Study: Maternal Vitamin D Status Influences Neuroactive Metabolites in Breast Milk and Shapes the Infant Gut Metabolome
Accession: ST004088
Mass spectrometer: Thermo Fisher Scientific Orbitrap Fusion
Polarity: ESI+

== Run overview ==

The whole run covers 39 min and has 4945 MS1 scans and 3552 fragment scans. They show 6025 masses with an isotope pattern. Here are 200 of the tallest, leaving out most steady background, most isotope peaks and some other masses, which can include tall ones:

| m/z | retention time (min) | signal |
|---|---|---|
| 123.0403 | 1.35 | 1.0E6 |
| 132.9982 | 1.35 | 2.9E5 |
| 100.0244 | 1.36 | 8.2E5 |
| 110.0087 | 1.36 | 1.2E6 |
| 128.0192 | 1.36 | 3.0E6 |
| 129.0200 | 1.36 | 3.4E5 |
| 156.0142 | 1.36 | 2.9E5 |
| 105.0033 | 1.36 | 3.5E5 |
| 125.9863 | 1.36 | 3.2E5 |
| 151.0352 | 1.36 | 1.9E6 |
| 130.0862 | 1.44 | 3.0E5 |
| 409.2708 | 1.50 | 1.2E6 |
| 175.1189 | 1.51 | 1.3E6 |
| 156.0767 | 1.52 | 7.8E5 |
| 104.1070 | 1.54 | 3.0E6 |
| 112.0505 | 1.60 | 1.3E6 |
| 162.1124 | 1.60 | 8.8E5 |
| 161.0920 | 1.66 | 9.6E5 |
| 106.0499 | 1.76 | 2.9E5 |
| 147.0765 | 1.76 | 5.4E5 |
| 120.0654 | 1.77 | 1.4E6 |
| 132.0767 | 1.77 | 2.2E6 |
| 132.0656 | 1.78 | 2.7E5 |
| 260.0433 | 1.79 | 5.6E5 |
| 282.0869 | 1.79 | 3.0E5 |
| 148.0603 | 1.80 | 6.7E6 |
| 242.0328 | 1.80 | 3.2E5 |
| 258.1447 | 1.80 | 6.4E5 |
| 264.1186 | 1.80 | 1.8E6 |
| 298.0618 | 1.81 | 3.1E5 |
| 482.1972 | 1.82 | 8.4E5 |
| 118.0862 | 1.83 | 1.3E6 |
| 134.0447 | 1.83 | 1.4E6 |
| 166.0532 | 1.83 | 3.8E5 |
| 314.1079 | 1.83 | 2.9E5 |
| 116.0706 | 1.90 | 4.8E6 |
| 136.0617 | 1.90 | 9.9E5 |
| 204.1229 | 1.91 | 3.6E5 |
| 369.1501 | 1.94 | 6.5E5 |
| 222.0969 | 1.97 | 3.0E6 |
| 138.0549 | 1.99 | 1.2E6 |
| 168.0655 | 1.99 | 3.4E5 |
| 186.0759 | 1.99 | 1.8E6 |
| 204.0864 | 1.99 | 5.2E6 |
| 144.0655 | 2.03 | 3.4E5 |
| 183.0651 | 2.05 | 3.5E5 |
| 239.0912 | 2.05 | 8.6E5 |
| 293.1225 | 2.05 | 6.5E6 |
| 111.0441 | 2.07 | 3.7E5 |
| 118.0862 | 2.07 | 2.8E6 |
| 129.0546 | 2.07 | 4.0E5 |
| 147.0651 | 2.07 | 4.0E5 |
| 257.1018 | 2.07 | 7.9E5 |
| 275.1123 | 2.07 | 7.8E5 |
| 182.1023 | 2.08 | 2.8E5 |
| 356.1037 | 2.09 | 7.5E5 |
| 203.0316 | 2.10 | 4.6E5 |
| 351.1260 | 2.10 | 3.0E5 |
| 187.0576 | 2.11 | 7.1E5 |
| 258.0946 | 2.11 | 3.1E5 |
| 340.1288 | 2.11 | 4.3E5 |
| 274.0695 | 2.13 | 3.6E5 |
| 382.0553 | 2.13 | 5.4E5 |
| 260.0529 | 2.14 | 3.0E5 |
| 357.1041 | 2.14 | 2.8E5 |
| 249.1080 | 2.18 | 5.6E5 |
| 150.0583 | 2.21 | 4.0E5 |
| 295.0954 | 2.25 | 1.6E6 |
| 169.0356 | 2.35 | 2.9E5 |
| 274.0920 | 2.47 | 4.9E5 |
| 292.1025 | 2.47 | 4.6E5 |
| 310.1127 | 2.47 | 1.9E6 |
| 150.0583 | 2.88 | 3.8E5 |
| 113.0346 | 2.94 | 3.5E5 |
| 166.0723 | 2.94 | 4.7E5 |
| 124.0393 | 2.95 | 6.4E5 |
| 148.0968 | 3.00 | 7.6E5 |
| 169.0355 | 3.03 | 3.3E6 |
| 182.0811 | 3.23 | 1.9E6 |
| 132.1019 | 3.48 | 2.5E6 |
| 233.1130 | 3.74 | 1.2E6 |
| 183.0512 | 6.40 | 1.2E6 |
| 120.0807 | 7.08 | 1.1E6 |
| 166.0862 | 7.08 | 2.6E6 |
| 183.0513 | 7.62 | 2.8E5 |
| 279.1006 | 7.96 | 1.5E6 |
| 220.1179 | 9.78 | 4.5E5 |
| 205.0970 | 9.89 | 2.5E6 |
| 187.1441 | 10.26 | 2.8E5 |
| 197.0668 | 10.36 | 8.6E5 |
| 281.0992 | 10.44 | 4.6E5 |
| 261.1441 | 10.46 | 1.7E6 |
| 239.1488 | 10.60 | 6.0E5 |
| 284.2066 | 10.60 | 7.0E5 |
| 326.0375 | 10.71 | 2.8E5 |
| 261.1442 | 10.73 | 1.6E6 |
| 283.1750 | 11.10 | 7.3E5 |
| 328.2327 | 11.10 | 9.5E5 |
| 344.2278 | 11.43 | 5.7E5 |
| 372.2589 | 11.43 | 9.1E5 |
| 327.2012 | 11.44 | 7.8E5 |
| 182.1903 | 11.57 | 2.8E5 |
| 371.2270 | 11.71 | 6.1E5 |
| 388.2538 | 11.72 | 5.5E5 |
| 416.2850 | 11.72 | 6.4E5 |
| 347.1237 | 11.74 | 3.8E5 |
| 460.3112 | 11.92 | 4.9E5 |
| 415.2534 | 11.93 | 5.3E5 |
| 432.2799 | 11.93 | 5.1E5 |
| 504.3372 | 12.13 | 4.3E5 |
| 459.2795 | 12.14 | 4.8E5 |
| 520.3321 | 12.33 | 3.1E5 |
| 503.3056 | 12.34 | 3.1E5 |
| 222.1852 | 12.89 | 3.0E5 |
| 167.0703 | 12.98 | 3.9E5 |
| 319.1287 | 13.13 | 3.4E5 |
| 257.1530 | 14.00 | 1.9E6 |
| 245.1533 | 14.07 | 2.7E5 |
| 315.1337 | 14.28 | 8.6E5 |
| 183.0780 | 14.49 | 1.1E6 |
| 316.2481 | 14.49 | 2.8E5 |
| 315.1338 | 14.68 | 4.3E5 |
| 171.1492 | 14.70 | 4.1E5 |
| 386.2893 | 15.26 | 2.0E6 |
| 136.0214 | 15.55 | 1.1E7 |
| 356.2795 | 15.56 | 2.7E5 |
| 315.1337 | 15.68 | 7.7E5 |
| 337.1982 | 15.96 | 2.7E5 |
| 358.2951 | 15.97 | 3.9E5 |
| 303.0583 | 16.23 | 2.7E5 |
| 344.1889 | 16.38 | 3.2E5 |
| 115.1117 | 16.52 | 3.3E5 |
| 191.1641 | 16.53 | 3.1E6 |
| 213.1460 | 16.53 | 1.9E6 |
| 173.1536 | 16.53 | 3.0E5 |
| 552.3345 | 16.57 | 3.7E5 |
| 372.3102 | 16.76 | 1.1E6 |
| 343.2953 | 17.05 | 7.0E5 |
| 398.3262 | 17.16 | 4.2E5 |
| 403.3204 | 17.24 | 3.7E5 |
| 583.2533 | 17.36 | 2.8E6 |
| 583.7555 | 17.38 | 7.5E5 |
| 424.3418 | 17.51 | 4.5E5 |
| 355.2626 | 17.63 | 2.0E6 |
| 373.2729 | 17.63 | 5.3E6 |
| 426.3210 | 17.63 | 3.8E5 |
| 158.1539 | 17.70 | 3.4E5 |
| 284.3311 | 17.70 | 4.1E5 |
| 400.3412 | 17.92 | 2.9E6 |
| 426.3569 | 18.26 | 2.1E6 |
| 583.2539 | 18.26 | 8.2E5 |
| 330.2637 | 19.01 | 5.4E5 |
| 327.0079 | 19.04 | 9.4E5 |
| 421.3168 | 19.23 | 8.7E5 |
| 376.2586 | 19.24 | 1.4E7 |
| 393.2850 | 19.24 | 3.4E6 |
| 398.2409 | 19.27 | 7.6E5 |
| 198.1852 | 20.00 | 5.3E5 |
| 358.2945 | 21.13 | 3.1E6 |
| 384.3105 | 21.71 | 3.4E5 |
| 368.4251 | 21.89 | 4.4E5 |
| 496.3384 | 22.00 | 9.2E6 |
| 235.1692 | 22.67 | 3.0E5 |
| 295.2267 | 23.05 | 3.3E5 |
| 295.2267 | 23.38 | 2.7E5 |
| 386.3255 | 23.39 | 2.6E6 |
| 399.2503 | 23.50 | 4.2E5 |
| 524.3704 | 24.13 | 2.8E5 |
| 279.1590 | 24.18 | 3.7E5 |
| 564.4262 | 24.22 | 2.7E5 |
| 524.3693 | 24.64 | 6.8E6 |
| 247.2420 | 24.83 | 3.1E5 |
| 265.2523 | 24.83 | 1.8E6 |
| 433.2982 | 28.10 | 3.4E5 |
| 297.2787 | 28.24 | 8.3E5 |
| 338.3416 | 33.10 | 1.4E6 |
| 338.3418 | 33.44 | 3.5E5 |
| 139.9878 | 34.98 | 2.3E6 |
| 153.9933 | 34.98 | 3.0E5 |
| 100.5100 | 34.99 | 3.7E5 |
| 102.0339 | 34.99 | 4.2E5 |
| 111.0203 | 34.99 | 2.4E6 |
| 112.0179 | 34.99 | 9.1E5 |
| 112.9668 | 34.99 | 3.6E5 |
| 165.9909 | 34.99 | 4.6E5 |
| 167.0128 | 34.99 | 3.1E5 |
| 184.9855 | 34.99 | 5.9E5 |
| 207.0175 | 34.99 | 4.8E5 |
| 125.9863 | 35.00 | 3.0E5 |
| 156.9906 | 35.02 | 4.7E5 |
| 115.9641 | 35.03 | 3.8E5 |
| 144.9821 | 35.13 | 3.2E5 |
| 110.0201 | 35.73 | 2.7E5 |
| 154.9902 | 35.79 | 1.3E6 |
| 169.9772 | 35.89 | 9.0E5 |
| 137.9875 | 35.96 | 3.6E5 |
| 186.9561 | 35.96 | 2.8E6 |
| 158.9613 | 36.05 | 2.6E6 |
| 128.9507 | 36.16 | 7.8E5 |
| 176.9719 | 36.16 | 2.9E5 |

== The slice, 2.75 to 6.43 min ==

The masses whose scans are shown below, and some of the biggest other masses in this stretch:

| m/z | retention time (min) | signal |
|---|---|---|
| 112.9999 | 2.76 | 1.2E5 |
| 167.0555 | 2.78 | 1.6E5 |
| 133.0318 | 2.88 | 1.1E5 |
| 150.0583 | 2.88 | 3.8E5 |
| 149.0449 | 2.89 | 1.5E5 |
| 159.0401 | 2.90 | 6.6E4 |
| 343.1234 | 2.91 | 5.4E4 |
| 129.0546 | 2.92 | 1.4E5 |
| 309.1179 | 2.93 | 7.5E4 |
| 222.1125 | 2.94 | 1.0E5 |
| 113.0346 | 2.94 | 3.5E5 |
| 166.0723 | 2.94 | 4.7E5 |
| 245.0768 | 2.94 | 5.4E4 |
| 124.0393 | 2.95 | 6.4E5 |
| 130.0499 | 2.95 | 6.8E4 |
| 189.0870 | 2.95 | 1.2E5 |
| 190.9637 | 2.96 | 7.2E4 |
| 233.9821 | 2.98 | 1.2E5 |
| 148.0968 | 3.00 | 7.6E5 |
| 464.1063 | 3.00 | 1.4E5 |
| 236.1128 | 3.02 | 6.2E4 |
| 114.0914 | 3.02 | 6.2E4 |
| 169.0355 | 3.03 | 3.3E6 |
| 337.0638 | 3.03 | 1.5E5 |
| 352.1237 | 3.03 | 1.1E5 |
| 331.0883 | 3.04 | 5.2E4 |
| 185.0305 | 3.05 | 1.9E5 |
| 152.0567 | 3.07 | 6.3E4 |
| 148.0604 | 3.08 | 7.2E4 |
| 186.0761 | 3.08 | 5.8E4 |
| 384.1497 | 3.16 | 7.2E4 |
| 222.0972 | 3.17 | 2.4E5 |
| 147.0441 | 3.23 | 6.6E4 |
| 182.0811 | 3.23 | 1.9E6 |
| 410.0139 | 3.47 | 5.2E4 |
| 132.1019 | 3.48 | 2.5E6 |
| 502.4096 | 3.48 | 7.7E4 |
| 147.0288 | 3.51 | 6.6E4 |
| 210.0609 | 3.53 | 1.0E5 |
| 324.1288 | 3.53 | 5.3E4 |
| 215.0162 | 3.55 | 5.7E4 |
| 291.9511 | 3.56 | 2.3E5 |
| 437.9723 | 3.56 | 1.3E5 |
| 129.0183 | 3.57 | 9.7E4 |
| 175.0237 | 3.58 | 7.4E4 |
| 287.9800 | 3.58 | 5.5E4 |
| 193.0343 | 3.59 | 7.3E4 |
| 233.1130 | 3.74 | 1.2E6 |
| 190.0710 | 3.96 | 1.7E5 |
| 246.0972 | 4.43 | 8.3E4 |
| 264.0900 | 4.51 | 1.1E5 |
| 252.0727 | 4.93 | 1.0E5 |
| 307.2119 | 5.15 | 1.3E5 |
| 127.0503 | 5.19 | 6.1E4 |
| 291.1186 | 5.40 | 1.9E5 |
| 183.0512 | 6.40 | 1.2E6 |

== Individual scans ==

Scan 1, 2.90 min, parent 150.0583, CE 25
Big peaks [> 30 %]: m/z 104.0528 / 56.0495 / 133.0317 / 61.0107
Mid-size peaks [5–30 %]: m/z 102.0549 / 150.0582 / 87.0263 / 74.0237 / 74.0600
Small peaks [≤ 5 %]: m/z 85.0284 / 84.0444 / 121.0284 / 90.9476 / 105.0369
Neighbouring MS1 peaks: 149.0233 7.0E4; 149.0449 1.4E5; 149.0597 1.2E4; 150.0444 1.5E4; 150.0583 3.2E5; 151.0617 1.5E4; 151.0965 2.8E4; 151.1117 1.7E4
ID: Fragments: 133.0317 C5H9O2S+, 104.0528 C4H10NS+, 61.0107 C2H5S+, 56.0495 C3H6N+. C5H11NO2S, seen as [M+H]+. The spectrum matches Methionine, CSCCC(N)C(=O)O (MSI level 2). Compound class: Carboxylic acids and derivatives.

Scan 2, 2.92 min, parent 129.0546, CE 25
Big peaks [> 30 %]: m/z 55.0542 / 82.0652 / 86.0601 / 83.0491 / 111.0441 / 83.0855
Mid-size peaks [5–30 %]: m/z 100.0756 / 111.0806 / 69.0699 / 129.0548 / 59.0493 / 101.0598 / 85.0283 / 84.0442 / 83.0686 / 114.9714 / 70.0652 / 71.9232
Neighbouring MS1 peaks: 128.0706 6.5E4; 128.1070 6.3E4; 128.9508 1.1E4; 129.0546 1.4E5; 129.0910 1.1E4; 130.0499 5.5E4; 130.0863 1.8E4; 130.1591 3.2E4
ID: Losses from the precursor: H2O to 111.0441, CO to 101.0598, CH2O2 to 83.0491, C2H2O3 to 55.0542. Low-mass fragments fit 111.0441 C6H7O2+, 83.0491 C5H7O+, 69.0699 C5H9+, 59.0493 C3H7O+, 55.0542 C4H7+. No confident formula. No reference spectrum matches.

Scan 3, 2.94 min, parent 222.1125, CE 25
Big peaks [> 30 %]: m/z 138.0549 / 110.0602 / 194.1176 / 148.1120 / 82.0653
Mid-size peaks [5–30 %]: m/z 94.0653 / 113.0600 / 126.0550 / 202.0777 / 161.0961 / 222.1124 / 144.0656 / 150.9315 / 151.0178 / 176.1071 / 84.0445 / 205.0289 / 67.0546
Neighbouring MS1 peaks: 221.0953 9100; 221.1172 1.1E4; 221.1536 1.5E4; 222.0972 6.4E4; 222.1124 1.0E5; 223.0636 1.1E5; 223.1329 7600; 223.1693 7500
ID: Peaks explained: 194.1176 C11H16NO2+, 138.0549 C7H8NO2+, 110.0602 C6H8NO+. C12H16NO3+; most likely C12H15NO3 as [M+H]+. No structure assigned.
Chance of each structure for C12H15NO3 [M+H]+: CCC(C)C1C(=O)OCc2ccc(C=O)n21: 0.24; Cc1ccc(C=O)n1C1C(=O)OC(C)C1C (in silico): 0.03; not listed: 0.73

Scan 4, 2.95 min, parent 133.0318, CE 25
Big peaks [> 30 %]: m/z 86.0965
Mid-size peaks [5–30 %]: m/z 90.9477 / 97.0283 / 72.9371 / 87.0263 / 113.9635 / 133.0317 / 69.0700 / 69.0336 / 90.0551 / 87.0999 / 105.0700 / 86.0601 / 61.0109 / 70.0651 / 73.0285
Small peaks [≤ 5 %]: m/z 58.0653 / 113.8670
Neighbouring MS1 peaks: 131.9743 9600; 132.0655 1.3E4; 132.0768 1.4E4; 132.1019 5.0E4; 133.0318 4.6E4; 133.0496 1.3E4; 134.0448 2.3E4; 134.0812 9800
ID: Comes out with scan 1, and together they fit one molecule, C5H11NO2S, as [M+H]+ there and [M+H-NH3]+ here. From this scan alone: Losses from the precursor: CH2O2 to 87.0263. Low-mass fragments fit 73.0285 C3H5O2+, 69.0700 C5H9+, 69.0336 C4H5O+. No confident formula. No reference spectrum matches.

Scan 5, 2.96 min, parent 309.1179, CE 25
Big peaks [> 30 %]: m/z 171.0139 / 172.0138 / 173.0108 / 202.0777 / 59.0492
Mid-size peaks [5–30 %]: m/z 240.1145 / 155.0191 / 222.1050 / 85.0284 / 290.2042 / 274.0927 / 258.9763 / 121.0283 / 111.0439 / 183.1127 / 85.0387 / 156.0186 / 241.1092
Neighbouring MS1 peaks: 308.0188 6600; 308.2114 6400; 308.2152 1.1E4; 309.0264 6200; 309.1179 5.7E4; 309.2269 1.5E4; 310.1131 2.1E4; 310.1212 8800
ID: Peaks explained: 85.0284 C4H5O2+, 59.0492 C3H7O+. Tentative composition C12H21O9+. Some main peaks are unassigned, so the spectrum may be mixed.

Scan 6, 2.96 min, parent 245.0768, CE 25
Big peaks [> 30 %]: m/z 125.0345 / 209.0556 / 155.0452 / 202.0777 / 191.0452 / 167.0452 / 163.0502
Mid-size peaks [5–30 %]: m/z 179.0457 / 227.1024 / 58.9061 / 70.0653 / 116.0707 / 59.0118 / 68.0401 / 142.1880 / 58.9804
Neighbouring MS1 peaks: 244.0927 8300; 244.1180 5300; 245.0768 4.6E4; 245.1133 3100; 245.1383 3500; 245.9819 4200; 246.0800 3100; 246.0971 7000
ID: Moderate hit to Pseudouridine, C1(O)C(CO)OC(c2cnc(O)nc2O)C1O; C9H12N2O6 as [M+H]+. The formula is firmer than the structure.

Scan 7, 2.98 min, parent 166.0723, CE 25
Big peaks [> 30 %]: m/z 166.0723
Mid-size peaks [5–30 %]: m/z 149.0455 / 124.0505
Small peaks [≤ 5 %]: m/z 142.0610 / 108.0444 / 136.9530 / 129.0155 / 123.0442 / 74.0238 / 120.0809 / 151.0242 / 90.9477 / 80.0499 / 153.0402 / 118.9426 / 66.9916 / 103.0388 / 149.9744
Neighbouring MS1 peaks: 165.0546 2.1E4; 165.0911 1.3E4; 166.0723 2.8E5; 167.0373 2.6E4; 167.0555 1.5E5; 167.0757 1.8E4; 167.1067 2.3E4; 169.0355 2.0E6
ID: Losses from the precursor: NH3 to 149.0455. Ion formula C6H8N5O+; adduct and structure open. A better scan would help confirm this.

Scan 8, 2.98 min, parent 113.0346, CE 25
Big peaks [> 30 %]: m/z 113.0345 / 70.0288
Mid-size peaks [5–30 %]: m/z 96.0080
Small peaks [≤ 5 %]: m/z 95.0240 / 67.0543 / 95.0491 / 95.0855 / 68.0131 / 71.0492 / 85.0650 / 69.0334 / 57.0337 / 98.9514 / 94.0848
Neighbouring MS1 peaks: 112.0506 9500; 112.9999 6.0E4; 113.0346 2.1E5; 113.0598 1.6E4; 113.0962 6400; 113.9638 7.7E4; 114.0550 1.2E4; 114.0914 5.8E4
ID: Losses from the precursor: NH3 to 96.0080, HNCO to 70.0288. Assigned ions: 96.0080 C4H2NO2+, 95.0240 C4H3N2O+, 70.0288 C3H4NO+, 68.0131 C3H2NO+. Likely Uracil, O=c1cc[nH]c(=O)[nH]1 (C4H4N2O2, [M+H]+). Likely class: Diazines.
Chance of each structure for C4H4N2O2 [M+H]+: Uracil, O=c1cc[nH]c(=O)[nH]1: 0.77; not listed: 0.23

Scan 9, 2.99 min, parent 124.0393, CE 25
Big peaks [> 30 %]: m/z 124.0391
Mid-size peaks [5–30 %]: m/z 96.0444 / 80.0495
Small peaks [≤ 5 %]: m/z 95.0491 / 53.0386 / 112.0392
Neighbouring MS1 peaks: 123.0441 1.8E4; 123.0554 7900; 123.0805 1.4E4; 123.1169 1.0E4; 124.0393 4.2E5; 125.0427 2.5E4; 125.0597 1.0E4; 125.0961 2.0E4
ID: Assigned product ions: 96.0444 C5H6NO+, 80.0495 C5H6N+, 53.0386 C4H5+. Ion formula C6H6NO2+; adduct and structure open.

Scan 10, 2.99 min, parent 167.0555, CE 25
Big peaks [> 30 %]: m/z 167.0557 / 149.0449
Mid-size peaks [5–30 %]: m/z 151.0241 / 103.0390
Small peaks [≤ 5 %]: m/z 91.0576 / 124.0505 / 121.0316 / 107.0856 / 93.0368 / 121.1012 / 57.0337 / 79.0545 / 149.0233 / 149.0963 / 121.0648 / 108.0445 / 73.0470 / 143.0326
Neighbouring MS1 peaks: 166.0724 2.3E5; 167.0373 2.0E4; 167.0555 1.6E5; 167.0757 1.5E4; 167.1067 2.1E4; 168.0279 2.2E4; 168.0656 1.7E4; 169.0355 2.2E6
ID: Likely siloxane background ion.

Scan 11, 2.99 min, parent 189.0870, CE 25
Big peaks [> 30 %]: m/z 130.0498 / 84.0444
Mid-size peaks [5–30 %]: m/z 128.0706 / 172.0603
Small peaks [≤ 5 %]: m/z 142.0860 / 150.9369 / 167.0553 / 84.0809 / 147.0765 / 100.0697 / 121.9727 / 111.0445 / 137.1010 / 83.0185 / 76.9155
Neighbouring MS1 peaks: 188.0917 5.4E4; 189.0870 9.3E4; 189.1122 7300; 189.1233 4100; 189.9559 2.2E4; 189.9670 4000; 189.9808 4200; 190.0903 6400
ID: Fragments: 130.0498 C5H8NO3+, 84.0444 C4H6NO+. Likely Aceglutamide, CC(=O)NC(CCC(N)=O)C(=O)O (C7H12N2O4, [M+H]+). Likely class: Carboxylic acids and derivatives.
Chance of each structure for C7H12N2O4 [M+H]+: Aceglutamide, CC(=O)NC(CCC(N)=O)C(=O)O: 0.76; not listed: 0.24

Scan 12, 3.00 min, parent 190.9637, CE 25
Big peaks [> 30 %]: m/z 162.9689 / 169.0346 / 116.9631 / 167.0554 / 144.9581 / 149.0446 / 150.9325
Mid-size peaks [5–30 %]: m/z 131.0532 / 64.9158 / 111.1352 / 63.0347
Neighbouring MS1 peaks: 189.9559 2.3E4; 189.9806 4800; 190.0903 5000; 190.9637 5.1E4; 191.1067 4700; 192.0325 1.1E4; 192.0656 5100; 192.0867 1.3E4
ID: Losses from the precursor: CO to 162.9689, CH2O2 to 144.9581, C2H2O3 to 116.9631. No confident formula. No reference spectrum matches.

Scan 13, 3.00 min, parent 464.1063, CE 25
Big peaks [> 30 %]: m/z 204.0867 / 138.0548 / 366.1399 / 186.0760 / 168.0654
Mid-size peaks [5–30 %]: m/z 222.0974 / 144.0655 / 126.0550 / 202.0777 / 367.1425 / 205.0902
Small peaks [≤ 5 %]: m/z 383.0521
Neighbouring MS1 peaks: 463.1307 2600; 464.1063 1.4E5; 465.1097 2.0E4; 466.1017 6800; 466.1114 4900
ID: Assigned ions: 366.1399 C14H24NO10+, 204.0867 C8H14NO5+, 138.0548 C7H8NO2+. C14H26NO14S+; most likely C14H25NO14S as [M+H]+. No structure assigned. Likely class: Organooxygen compounds.
Chance of each structure for C14H25NO14S [M+H]+: beta-Galp6S-(1->4)-GlcpNAc, CC(=O)NC1C(O)OC(CO)C(OC2OC(COS(=O)(=O)O)C(O)C(O)C2O)C1O: 0.13; beta-Galp4S-(1->4)-GlcpNAc, CC(=O)NC1C(O)OC(CO)C(OC2OC(CO)C(OS(=O)(=O)O)C(O)C2O)C1O: 0.06; CC(=O)NC1C(O)OC(CO)C(OC2OC(C(O)S(=O)(=O)O)C(O)C(O)C2O)C1O: 0.05; beta-Galp3S-(1->4)-GlcpNAc, CC(=O)NC1C(O)OC(CO)C(OC2OC(CO)C(O)C(OS(=O)(=O)O)C2O)C1O: 0.04; beta-Galp3S-(1->3-)-GalpNAc, CC(=O)NC1C(O)OC(CO)C(O)C1OC1OC(CO)C(O)C(OS(=O)(=O)O)C1O: 0.04; not listed: 0.68

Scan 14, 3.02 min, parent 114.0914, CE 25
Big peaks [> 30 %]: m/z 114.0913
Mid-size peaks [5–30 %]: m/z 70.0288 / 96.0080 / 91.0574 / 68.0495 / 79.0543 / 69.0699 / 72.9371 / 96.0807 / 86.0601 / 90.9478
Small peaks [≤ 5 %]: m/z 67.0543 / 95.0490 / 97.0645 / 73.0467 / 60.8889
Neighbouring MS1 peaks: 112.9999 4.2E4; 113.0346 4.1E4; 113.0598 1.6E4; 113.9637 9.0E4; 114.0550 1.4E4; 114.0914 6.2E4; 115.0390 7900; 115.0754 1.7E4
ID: Losses from the precursor: H2O to 96.0807, H2O + NH3 to 79.0543, CH3NO to 69.0699, C2H6O to 68.0495. Assigned product ions: 96.0807 C6H10N+, 86.0601 C4H8NO+, 79.0543 C6H7+, 70.0288 C3H4NO+, 69.0699 C5H9+, 68.0495 C4H6N+. C6H12NO+; most likely C6H11NO as [M+H]+. No structure assigned. The spectrum may be mixed.
Chance of each structure: Caprolactam, OC1=NCCCCC1 as [M+H]+: 0.09; Aminocaproic acid, NCCCCCC(=O)O as [M+H-H2O]+: 0.04; not listed: 0.87

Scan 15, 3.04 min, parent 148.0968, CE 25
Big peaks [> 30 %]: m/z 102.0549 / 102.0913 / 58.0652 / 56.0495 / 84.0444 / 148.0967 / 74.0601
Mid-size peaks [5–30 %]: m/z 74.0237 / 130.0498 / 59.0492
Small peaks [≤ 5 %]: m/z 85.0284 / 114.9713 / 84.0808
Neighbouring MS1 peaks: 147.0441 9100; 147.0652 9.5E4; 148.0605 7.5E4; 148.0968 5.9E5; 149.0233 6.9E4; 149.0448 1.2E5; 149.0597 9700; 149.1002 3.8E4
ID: Fragments: 102.0913 C5H12NO+, 102.0549 C4H8NO2+, 84.0444 C4H6NO+, 74.0601 C3H8NO+, 58.0652 C3H8N+, 56.0495 C3H6N+. Ion formula C6H14NO3+; adduct and structure open. Likely class: Carboxylic acids and derivatives.

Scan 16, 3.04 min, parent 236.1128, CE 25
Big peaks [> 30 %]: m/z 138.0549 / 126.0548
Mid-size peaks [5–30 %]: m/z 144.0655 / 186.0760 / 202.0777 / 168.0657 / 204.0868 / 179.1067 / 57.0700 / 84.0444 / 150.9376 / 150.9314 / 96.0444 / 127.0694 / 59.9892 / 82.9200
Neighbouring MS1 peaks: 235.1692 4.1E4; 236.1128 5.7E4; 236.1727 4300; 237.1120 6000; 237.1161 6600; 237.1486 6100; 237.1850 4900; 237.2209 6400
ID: Losses from the precursor: CH4O to 204.0868. Assigned ions: 144.0655 C6H10NO3+, 138.0549 C7H8NO2+, 126.0548 C6H8NO2+. [M+H]+ of C9H17NO6; probably Methyl 2-acetamido-2-deoxy-glucopyranoside, COC1OC(CO)C(O)C(O)C1NC(C)=O or a near isomer. Likely class: Organooxygen compounds.

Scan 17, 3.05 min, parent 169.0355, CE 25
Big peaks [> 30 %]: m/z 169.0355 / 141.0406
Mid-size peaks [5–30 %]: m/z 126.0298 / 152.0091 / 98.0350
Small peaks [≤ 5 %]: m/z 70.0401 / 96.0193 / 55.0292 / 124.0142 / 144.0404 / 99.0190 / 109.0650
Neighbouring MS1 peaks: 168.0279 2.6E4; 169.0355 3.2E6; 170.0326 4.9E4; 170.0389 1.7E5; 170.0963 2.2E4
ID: Assigned product ions: 141.0406 C4H5N4O2+, 126.0298 C4H4N3O2+, 124.0142 C4H2N3O2+, 98.0350 C3H4N3O+, 96.0193 C3H2N3O+. [M+H]+, C5H4N4O3, O=c1[nH]c(=O)c2[nH]c(=O)[nH]c2[nH]1, Uric acid [level 2]. Compound class: Imidazopyrimidines.

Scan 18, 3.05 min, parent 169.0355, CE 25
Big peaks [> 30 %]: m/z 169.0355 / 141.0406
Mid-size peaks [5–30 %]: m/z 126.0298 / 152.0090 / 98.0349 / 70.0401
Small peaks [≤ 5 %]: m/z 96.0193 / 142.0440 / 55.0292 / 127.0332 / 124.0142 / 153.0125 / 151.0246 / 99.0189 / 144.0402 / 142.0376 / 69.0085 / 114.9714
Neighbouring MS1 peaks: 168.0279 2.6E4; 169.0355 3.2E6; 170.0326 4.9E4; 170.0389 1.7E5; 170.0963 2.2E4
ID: Assigned ions: 141.0406 C4H5N4O2+, 126.0298 C4H4N3O2+, 98.0349 C3H4N3O+, 96.0193 C3H2N3O+. Uric acid, C5H4N4O3, [M+H]+, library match (level 2). SMILES O=c1[nH]c(=O)c2[nH]c(=O)[nH]c2[nH]1 A positional isomer or stereoisomer could give the same spectrum.

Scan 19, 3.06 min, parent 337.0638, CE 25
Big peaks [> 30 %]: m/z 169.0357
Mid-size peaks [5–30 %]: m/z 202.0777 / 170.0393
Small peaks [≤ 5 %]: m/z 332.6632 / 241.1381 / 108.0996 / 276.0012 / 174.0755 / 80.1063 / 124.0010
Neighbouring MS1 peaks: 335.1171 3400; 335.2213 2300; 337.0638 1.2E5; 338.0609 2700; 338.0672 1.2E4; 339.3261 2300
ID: Comes out with scan 17, and the two masses fit one molecule, C5H4N4O3, as [M+H]+ there and [2M+H]+ here. Likely Uric acid, O=c1[nH]c(=O)c2[nH]c(O)nc2[nH]1 (C5H4N4O3, [2M+H]+). Likely class: Imidazopyrimidines. Another ion of the same compound would help confirm this.

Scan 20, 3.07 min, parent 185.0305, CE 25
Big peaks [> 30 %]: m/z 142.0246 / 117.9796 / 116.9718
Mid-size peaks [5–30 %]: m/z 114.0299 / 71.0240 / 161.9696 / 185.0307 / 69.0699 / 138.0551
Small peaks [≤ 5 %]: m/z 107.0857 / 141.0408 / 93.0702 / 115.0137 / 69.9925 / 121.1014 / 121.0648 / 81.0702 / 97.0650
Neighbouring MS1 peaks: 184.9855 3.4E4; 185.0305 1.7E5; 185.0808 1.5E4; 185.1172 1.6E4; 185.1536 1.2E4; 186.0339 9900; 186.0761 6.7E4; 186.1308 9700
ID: Losses from the precursor: HNCO to 142.0246. C5H5N4O4+; most likely C5H4N4O4 as [M+H]+. No structure assigned.
Chance of each structure for C5H4N4O4 [M+H]+: 1,3,6,8-Tetraazaspiro[4.4]nonane-2,4,7,9-tetrone, O=C1NC(=O)C2(N1)NC(=O)NC2=O: 0.18; 5-Hydroxyisourate, O=C1N=C(O)C2(O)NC(O)=NC2=N1: 0.06; 4-hydroxy-3,9-dihydropurine-2,6,8-trione, O=C1N=C2C(=O)NC(=O)NC2(O)N1: 0.03; O=C1NC(=O)N2C(=O)NC(=O)C2N1 (in silico): 0.03; not listed: 0.70

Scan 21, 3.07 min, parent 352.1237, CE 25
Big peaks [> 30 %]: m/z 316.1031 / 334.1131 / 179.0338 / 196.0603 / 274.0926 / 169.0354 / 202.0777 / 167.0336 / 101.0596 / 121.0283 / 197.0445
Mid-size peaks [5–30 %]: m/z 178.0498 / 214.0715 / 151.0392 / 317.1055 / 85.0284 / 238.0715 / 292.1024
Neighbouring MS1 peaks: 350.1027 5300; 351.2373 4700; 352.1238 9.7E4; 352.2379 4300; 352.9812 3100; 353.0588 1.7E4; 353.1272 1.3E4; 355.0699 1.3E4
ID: Assigned ions: 334.1131 C13H20NO9+, 316.1031 C13H18NO8+, 274.0926 C11H16NO7+, 179.0338 C9H7O4+. Tentative composition C13H22NO10+.

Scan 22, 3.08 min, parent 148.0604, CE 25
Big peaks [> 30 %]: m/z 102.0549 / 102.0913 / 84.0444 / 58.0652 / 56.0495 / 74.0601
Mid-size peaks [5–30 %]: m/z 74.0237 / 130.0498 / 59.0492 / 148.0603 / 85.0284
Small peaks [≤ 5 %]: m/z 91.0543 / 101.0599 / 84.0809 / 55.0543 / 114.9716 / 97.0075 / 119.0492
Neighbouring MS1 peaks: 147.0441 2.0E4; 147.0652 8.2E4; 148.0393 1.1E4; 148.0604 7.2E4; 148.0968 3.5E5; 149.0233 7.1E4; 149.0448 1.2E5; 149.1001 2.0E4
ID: Fragment formulas: 102.0549 C4H8NO2+, 84.0444 C4H6NO+. C5H10NO4+; most likely C5H9NO4 as [M+H]+. No structure assigned. Likely class: Carboxylic acids and derivatives.
Chance of each structure for C5H9NO4 [M+H]+: threo-beta-Methylaspartic acid, CC(C(=O)O)C(N)C(=O)O: 0.24; 2-amino-4-hydroxy-3-oxopentanoic acid, CC(O)C(=O)C(N)C(=O)O: 0.17; 2-formamido-3-hydroxybutanoic acid, CC(O)C(NC=O)C(=O)O: 0.06; glutamic acid, NC(CCC(=O)O)C(=O)O: 0.03; not listed: 0.50

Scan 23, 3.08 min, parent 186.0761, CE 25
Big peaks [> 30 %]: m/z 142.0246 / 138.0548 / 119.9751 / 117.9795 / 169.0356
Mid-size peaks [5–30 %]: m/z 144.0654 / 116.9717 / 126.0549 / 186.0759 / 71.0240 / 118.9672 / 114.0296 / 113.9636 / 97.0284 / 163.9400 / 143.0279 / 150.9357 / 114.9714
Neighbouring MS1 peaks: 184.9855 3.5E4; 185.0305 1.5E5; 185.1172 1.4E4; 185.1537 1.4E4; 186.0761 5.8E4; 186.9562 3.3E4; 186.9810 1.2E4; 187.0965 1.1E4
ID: Losses from the precursor: C2H2O to 144.0654, C2H4O2 to 126.0549. Peaks explained: 144.0654 C6H10NO3+, 138.0548 C7H8NO2+, 126.0549 C6H8NO2+. Tentative composition C8H12NO4+. May be an in-source fragment.

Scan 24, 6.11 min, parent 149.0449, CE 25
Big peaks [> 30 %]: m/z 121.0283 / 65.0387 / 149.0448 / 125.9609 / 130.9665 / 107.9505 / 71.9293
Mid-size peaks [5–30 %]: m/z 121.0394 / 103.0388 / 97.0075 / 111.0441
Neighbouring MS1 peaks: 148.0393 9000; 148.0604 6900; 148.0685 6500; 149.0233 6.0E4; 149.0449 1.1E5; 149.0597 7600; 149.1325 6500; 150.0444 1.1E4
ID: Losses from the precursor: CH2O2 to 103.0388. Low-mass fragments fit 111.0441 C6H7O2+, 103.0388 C4H7O3+. No confident formula. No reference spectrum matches.

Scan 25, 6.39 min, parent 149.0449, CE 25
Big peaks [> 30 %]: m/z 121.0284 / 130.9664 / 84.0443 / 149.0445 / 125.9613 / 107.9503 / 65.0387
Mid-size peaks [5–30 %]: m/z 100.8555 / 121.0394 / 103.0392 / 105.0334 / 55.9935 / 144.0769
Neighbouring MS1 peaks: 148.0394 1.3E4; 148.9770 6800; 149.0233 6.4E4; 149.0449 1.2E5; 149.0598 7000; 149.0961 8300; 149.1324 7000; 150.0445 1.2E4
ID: Losses from the precursor: CH2O2 to 103.0392. Low-mass fragments fit 103.0392 C4H7O3+, 84.0443 C4H6NO+. Commonly read as 84.0443 (glutamate or glutamine fragment), though other structures fit. No confident formula. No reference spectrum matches.

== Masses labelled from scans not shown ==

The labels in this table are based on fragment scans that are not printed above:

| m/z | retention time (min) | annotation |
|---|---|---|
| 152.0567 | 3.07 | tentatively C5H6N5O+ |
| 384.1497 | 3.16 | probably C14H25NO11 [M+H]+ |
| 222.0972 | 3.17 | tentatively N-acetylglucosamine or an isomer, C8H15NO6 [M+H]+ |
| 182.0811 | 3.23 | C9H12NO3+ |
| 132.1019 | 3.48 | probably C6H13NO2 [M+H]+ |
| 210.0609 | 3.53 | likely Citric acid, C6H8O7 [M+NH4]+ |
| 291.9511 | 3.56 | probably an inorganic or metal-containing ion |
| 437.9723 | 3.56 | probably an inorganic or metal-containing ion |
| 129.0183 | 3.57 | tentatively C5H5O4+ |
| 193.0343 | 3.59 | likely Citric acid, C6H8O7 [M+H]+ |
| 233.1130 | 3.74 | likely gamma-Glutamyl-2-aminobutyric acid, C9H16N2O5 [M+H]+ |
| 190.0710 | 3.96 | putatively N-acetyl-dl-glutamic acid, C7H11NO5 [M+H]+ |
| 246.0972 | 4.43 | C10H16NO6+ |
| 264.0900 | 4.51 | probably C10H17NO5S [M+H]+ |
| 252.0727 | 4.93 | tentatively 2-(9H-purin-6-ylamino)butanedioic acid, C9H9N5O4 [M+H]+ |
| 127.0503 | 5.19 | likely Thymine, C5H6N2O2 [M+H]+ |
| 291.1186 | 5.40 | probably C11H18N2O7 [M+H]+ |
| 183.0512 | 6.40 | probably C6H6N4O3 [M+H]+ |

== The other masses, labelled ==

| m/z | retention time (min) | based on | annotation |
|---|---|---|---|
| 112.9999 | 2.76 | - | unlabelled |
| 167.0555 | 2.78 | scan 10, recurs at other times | probably a siloxane background ion (perhaps background, or a peak's tail) |
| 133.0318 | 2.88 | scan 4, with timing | probably [M+H-NH3]+ of the molecule that gives 150.0583 (putatively Methionine) |
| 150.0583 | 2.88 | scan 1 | putatively Methionine, C5H11NO2S [M+H]+ |
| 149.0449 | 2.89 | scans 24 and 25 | unlabelled |
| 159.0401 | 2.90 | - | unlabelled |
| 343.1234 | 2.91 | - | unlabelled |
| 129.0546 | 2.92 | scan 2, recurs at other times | unlabelled (perhaps background, or a peak's tail) |
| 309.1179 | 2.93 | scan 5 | tentatively C12H21O9+ (the spectrum may be mixed) |
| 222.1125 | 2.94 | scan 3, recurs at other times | probably C12H15NO3 [M+H]+ (perhaps background, or a peak's tail) |
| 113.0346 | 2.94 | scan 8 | likely Uracil, C4H4N2O2 [M+H]+ |
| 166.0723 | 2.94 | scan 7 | probably C6H8N5O+ |
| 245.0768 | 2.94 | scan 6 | tentatively Pseudouridine or an isomer, C9H12N2O6 [M+H]+ |
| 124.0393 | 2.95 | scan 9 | C6H6NO2+ |
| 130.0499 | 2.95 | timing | probably an in-source fragment of the molecule that gives 189.0870 (likely Aceglutamide) |
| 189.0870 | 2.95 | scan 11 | likely Aceglutamide, C7H12N2O4 [M+H]+ |
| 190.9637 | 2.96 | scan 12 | unlabelled |
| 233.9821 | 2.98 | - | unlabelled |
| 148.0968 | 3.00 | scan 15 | C6H14NO3+ |
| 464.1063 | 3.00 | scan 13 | probably C14H25NO14S [M+H]+ |
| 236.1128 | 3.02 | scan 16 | likely Methyl 2-acetamido-2-deoxy-glucopyranoside or an isomer, C9H17NO6 [M+H]+ |
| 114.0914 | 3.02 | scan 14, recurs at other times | probably C6H11NO [M+H]+ (the spectrum may be mixed) (perhaps background, or a peak's tail) |
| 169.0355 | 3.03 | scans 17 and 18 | putatively Uric acid, C5H4N4O3 [M+H]+ |
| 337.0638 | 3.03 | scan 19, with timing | probably [2M+H]+ of the molecule that gives 169.0355 (putatively Uric acid) |
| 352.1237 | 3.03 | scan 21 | tentatively C13H22NO10+ |
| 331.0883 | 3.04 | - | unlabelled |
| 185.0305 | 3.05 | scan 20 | probably C5H4N4O4 [M+H]+ |
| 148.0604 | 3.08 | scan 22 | probably C5H9NO4 [M+H]+ |
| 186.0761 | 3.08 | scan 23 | tentatively C8H12NO4+ |
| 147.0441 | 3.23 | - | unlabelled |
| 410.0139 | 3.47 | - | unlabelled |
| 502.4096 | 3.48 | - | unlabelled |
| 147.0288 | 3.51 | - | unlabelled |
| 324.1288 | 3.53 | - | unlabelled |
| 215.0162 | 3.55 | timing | probably [M+Na]+ of the molecule that gives 210.0609 (likely Citric acid) |
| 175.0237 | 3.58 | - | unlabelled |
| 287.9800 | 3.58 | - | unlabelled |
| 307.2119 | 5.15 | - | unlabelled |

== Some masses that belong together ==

- At 2.88 min, 2 masses probably come from one molecule, putatively Methionine (C5H11NO2S): 150.0583 [M+H]+ and 133.0318 [M+H-NH3]+.
- At 2.95 min, 2 masses probably come from one molecule, likely Aceglutamide (C7H12N2O4): 189.0870 [M+H]+ and 130.0499 fragment.
- At 3.03 min, 2 masses probably come from one molecule, putatively Uric acid (C5H4N4O3): 169.0355 [M+H]+ and 337.0638 [2M+H]+.
- At 3.53 min, 2 masses probably come from one molecule, likely Citric acid (C6H8O7): 210.0609 [M+NH4]+ and 215.0162 [M+Na]+.